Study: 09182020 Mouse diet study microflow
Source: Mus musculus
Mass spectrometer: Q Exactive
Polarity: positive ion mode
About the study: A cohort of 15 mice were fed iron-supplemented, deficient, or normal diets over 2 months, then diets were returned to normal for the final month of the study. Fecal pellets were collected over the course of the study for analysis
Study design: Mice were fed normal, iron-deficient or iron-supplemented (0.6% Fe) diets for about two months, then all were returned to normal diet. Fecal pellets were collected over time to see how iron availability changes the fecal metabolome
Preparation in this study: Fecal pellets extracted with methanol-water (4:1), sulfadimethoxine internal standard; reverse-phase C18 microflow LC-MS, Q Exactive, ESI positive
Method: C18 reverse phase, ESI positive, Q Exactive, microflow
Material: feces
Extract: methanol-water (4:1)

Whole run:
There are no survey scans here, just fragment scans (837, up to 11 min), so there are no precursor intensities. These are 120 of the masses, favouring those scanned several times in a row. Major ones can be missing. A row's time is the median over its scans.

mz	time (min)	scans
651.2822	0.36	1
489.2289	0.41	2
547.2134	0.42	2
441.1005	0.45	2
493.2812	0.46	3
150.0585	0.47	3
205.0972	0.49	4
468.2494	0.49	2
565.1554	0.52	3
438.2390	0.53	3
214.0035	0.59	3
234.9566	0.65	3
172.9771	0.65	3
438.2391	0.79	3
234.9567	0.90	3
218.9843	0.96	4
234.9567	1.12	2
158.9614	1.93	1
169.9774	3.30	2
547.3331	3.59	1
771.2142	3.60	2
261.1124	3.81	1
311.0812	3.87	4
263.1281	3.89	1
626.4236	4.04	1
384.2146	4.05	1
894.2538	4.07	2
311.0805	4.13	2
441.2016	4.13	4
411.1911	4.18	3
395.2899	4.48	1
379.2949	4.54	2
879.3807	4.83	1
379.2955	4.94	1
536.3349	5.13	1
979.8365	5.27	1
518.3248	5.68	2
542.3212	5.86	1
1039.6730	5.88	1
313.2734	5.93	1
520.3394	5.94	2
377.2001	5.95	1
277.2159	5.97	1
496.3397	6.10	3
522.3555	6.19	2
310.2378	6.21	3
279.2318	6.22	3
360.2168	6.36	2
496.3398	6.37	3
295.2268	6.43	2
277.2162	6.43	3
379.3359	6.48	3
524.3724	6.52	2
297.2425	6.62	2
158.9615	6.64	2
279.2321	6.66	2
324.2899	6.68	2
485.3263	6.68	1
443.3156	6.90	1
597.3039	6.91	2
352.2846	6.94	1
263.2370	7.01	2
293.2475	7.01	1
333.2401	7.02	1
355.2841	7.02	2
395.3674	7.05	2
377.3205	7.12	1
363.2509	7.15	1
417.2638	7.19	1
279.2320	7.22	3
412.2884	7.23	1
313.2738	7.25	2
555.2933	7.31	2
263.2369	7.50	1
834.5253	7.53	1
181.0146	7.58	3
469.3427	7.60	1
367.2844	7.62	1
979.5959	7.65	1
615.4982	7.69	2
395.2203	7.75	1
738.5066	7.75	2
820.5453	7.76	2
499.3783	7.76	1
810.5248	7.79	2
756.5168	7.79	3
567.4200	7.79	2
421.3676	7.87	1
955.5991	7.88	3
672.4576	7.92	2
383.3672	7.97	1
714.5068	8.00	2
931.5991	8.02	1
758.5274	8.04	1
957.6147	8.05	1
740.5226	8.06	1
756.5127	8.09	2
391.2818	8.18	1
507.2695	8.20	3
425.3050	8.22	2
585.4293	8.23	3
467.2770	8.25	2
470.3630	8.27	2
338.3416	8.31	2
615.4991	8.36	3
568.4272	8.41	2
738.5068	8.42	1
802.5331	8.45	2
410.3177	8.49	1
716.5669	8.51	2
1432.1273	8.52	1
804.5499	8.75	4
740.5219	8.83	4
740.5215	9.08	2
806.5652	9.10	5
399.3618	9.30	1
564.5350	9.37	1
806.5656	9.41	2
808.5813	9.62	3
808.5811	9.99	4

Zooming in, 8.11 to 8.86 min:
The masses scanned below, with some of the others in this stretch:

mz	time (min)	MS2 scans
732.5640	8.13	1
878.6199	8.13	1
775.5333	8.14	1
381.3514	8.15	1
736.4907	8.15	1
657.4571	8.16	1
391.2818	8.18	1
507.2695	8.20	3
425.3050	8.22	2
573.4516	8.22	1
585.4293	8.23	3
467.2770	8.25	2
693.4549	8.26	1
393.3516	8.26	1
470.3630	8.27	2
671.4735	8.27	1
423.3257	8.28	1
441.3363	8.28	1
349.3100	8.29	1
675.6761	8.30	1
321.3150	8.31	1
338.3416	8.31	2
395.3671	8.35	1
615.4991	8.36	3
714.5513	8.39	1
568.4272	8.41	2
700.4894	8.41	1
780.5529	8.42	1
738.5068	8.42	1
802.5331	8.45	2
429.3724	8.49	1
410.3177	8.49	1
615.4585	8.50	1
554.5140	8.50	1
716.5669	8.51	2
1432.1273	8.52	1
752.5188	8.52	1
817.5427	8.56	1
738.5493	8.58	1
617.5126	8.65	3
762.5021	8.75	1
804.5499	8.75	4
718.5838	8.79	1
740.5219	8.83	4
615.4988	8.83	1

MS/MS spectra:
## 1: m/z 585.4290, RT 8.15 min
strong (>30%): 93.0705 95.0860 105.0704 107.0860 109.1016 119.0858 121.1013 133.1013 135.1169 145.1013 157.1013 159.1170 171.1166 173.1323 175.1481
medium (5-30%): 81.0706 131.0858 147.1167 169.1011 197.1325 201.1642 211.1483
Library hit: Antheraxanthin; C40H56O3; [M+H]+; CC(C=CC=C(C)C=CC1=C(C)CC(O)CC1(C)C)=CC=CC=C(C)C=CC=C(C)C=CC12OC1(C)CC(O)CC2(C)C. Isomers are not excluded.

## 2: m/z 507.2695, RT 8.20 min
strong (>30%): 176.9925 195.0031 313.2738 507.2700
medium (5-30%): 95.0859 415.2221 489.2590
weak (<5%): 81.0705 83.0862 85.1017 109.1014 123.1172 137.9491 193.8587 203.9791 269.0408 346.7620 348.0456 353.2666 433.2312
Lipid LPG 16:0 (C22H45O9P, [M+Na]+); chains and positions are not fixed. Estimated probability 0.93.

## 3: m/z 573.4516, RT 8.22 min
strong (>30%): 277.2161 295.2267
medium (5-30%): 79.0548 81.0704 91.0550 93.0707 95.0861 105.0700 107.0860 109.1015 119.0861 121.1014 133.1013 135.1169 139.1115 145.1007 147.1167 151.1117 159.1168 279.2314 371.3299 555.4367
Best ion formula, uncertain: C36H61O5+. Estimated probability 0.78.

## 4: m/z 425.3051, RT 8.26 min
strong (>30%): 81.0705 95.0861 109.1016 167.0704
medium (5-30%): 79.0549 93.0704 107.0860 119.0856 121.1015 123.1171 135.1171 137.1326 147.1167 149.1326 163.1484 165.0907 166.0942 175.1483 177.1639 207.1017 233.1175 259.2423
Ion formula C28H41O3+; adduct and structure open. Estimated probability 1.00.

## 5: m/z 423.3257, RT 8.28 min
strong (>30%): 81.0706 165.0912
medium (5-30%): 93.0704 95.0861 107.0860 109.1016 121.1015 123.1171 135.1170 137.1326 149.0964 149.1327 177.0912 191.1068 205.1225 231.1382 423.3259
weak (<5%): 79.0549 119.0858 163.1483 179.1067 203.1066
Ion formula C29H43O2+; adduct and structure open. Estimated probability 1.00.

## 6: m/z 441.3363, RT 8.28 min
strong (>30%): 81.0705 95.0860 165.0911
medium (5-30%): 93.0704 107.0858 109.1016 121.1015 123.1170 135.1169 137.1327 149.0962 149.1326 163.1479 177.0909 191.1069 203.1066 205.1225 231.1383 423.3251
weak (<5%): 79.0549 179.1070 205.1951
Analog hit: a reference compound | CC(C)=CCCC(C)=CCCC(C)=CCC=C(C)CCc1cc(O)cc(O)c1O | [M+H]+ | delta +42.0470 | +C3H6. Formula C29H44O3, [M+H]+. The formula is firmer than the structure.

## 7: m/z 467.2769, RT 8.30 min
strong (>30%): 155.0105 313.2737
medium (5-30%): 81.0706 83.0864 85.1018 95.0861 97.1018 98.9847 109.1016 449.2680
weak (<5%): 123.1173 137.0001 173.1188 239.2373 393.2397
Mass differences fit H2O to 449.2680. Best ion formula, uncertain: C22H44O8P+. Estimated probability 0.68.

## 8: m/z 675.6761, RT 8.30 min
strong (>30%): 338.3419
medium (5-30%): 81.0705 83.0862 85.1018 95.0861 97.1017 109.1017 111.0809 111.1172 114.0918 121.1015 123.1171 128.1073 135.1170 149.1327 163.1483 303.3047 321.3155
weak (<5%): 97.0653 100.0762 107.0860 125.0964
Ion formula C44H87N2O2+; adduct and structure open. Estimated probability 0.99.

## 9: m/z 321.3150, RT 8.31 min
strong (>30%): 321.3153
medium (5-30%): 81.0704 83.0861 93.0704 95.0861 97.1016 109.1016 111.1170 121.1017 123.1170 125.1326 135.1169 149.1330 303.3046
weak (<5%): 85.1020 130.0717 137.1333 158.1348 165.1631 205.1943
Ion formula C22H41O+; adduct and structure open. Possibly formed in the source. Estimated probability 1.00.

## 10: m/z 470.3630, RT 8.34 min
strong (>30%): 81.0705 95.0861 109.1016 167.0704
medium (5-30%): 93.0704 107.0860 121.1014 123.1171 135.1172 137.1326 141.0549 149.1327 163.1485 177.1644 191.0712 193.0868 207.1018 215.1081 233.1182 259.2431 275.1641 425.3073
Ion formula C30H48NO3+; adduct and structure open. Estimated probability 1.00.

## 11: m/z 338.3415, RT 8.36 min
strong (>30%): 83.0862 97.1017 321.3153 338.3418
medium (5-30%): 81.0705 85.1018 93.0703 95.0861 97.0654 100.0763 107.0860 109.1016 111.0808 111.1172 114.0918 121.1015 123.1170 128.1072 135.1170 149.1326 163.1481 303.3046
Ion formula C22H44NO+; adduct and structure open. Estimated probability 1.00. Class: Fatty Acyls. Possibly formed in the source.

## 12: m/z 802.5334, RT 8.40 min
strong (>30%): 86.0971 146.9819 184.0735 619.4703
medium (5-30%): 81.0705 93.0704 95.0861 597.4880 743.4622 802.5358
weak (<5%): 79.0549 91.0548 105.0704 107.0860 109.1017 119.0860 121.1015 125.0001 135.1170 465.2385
Lipid PC 36:5 (C44H78NO8P, [M+Na]+); chains and positions are not fixed. Estimated probability 0.94.

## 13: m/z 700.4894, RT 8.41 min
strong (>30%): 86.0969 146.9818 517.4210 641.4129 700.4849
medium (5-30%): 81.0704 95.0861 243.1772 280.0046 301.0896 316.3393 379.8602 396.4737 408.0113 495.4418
C36H72NNaO8P+; most likely C36H72NO8P as [M+Na]+. No structure assigned. Estimated probability 0.96.

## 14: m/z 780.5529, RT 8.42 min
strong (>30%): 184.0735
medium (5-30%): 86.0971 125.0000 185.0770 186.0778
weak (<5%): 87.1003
Elutes with scan 12, and the two masses fit one molecule, C44H78NO8P, as [M+Na]+ there and [M+H]+ here. phosphatidylcholine; PC 36:5; C44H78NO8P; [M+H]+.

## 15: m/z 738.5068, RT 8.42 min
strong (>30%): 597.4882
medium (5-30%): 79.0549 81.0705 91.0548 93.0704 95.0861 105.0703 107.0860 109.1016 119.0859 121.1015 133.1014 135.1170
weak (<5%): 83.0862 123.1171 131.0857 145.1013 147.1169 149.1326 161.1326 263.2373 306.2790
Fragments are those of a phosphatidylethanolamine. Mass fits PE 36:5, C41H72NO8P, as [M+H]+. Sum composition; the individual chains are not resolved.

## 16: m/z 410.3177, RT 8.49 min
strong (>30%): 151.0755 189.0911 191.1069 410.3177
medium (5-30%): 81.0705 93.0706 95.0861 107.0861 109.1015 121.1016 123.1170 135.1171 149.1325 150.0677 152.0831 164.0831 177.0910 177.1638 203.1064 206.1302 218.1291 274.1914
Formula only (level 4): ion C28H42O2+; adduct uncertain.

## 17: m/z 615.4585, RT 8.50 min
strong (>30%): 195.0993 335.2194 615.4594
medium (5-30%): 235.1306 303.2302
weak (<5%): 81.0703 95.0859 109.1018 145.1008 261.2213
Best ion formula, uncertain: C36H64NaO6+. Estimated probability 0.74.

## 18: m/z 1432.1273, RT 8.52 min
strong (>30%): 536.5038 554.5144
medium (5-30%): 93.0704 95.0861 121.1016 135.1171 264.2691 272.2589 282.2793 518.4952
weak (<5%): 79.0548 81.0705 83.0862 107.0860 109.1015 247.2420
Ion formula C80H155N2O18+; adduct and structure open. Another ion of the same compound would help confirm this. Much of the strong signal is not assigned to this ion.

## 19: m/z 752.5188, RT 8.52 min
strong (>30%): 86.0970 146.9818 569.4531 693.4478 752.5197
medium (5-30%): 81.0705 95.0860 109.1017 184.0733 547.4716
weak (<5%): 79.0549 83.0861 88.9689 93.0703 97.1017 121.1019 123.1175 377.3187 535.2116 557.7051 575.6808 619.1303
Mass differences fit C3H9N to 693.4478. Ion formula C40H76NNaO8P+; adduct and structure open. Estimated probability 0.93.

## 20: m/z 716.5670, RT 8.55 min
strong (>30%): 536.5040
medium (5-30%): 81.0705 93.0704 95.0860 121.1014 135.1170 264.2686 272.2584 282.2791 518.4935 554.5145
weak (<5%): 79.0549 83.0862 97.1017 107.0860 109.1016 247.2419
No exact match. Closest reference: HexCer 34:0;O4 ([M+H]+ 734.5777), shifted by -18.0106 (-H2O). That gives C40H78NO9+. The scaffold is a hypothesis.

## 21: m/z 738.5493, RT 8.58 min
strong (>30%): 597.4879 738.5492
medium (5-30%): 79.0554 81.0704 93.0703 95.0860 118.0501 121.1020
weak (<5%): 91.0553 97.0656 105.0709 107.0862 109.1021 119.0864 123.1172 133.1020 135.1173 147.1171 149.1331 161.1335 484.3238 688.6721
Ion formula C40H77NNaO9+; adduct and structure open. Another ion of the same compound would help confirm this. Estimated probability 0.96.

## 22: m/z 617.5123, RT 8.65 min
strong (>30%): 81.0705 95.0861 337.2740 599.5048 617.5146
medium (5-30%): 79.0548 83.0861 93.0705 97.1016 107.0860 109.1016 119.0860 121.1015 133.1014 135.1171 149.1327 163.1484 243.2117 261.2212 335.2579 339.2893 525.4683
Mass differences fit H2O to 599.5048. Best ion formula, uncertain: C39H69O5+. Estimated probability 0.70.

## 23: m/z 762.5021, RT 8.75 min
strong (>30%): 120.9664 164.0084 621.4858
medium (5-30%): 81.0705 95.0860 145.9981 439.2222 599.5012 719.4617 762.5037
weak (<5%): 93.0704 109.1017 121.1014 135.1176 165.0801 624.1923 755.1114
C41H74NNaO8P+; most likely C41H74NO8P as [M+Na]+. No structure assigned. Estimated probability 0.93.

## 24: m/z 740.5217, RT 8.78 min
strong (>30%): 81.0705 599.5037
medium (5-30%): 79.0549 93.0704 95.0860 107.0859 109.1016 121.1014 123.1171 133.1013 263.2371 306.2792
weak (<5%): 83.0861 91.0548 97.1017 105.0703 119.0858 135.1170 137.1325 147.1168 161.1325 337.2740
Elutes with scan 23, and together they fit one molecule, C41H74NO8P, as [M+Na]+ there and [M+H]+ here. Fragments are those of a phosphatidylethanolamine. Mass fits PE 36:4, C41H74NO8P, as [M+H]+. Only the total of carbons and double bonds is known.

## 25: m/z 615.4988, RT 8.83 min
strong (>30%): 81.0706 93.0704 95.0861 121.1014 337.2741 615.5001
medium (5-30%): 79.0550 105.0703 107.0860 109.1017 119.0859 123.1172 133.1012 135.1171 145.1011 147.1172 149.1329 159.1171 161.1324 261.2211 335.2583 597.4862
C39H67O5+; most likely C39H66O5 as [M+H]+. No structure assigned. Estimated probability 0.92.

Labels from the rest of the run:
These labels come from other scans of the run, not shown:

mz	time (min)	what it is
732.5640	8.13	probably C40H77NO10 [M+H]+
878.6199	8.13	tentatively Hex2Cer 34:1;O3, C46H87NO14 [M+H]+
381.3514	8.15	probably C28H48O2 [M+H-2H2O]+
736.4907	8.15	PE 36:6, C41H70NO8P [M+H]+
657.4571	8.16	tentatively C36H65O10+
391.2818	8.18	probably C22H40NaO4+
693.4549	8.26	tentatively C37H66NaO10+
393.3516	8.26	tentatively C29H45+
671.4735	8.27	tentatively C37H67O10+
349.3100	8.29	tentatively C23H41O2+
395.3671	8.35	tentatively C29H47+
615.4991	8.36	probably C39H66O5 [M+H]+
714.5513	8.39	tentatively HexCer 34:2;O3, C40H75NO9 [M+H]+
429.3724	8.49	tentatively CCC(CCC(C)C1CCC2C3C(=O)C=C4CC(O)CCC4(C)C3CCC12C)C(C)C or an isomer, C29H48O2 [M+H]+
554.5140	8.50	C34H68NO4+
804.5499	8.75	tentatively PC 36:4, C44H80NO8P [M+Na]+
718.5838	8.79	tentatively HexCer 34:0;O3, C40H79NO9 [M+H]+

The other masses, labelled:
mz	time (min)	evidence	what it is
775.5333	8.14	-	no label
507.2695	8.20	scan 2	LPG 16:0, C22H45O9P [M+Na]+
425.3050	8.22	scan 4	C28H41O3+
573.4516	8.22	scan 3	tentatively C36H61O5+
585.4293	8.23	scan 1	putatively Antheraxanthin, C40H56O3 [M+H]+
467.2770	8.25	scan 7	tentatively C22H44O8P+
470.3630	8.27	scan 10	C30H48NO3+
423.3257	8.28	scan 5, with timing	probably [M+H-H2O]+ of the molecule that gives 441.3363 (C29H44O3)
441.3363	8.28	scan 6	probably C29H44O3 [M+H]+
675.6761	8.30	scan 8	C44H87N2O2+
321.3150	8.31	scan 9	C22H41O+
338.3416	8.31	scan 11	C22H44NO+
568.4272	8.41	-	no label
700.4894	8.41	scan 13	probably C36H72NO8P [M+Na]+
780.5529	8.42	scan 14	PC 36:5, C44H78NO8P [M+H]+
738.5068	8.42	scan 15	PE 36:5, C41H72NO8P [M+H]+
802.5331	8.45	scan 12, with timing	probably [M+Na]+ of the molecule that gives 780.5529 (PC 36:5)
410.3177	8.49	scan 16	C28H42O2+
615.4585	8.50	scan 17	tentatively C36H64NaO6+
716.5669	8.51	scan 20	C40H78NO9+
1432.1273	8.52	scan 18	probably C80H155N2O18+ (the spectrum may be mixed)
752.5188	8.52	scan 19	C40H76NNaO8P+
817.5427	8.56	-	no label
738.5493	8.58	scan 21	probably C40H77NNaO9+
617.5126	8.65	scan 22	tentatively C39H69O5+
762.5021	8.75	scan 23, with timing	probably [M+Na]+ of the molecule that gives 740.5219 (PE 36:4)
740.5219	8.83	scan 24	PE 36:4, C41H74NO8P [M+H]+
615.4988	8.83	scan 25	probably C39H66O5 [M+H]+

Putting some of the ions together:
- At 8.28 min, 2 masses probably come from one molecule, C29H44O3: 441.3363 [M+H]+ and 423.3257 [M+H-H2O]+.
- At 8.42 min, 2 masses probably come from one molecule, PC 36:5 (C44H78NO8P): 780.5529 [M+H]+ and 802.5331 [M+Na]+.
- At 8.83 min, 2 masses probably come from one molecule, PE 36:4 (C41H74NO8P): 740.5219 [M+H]+ and 762.5021 [M+Na]+.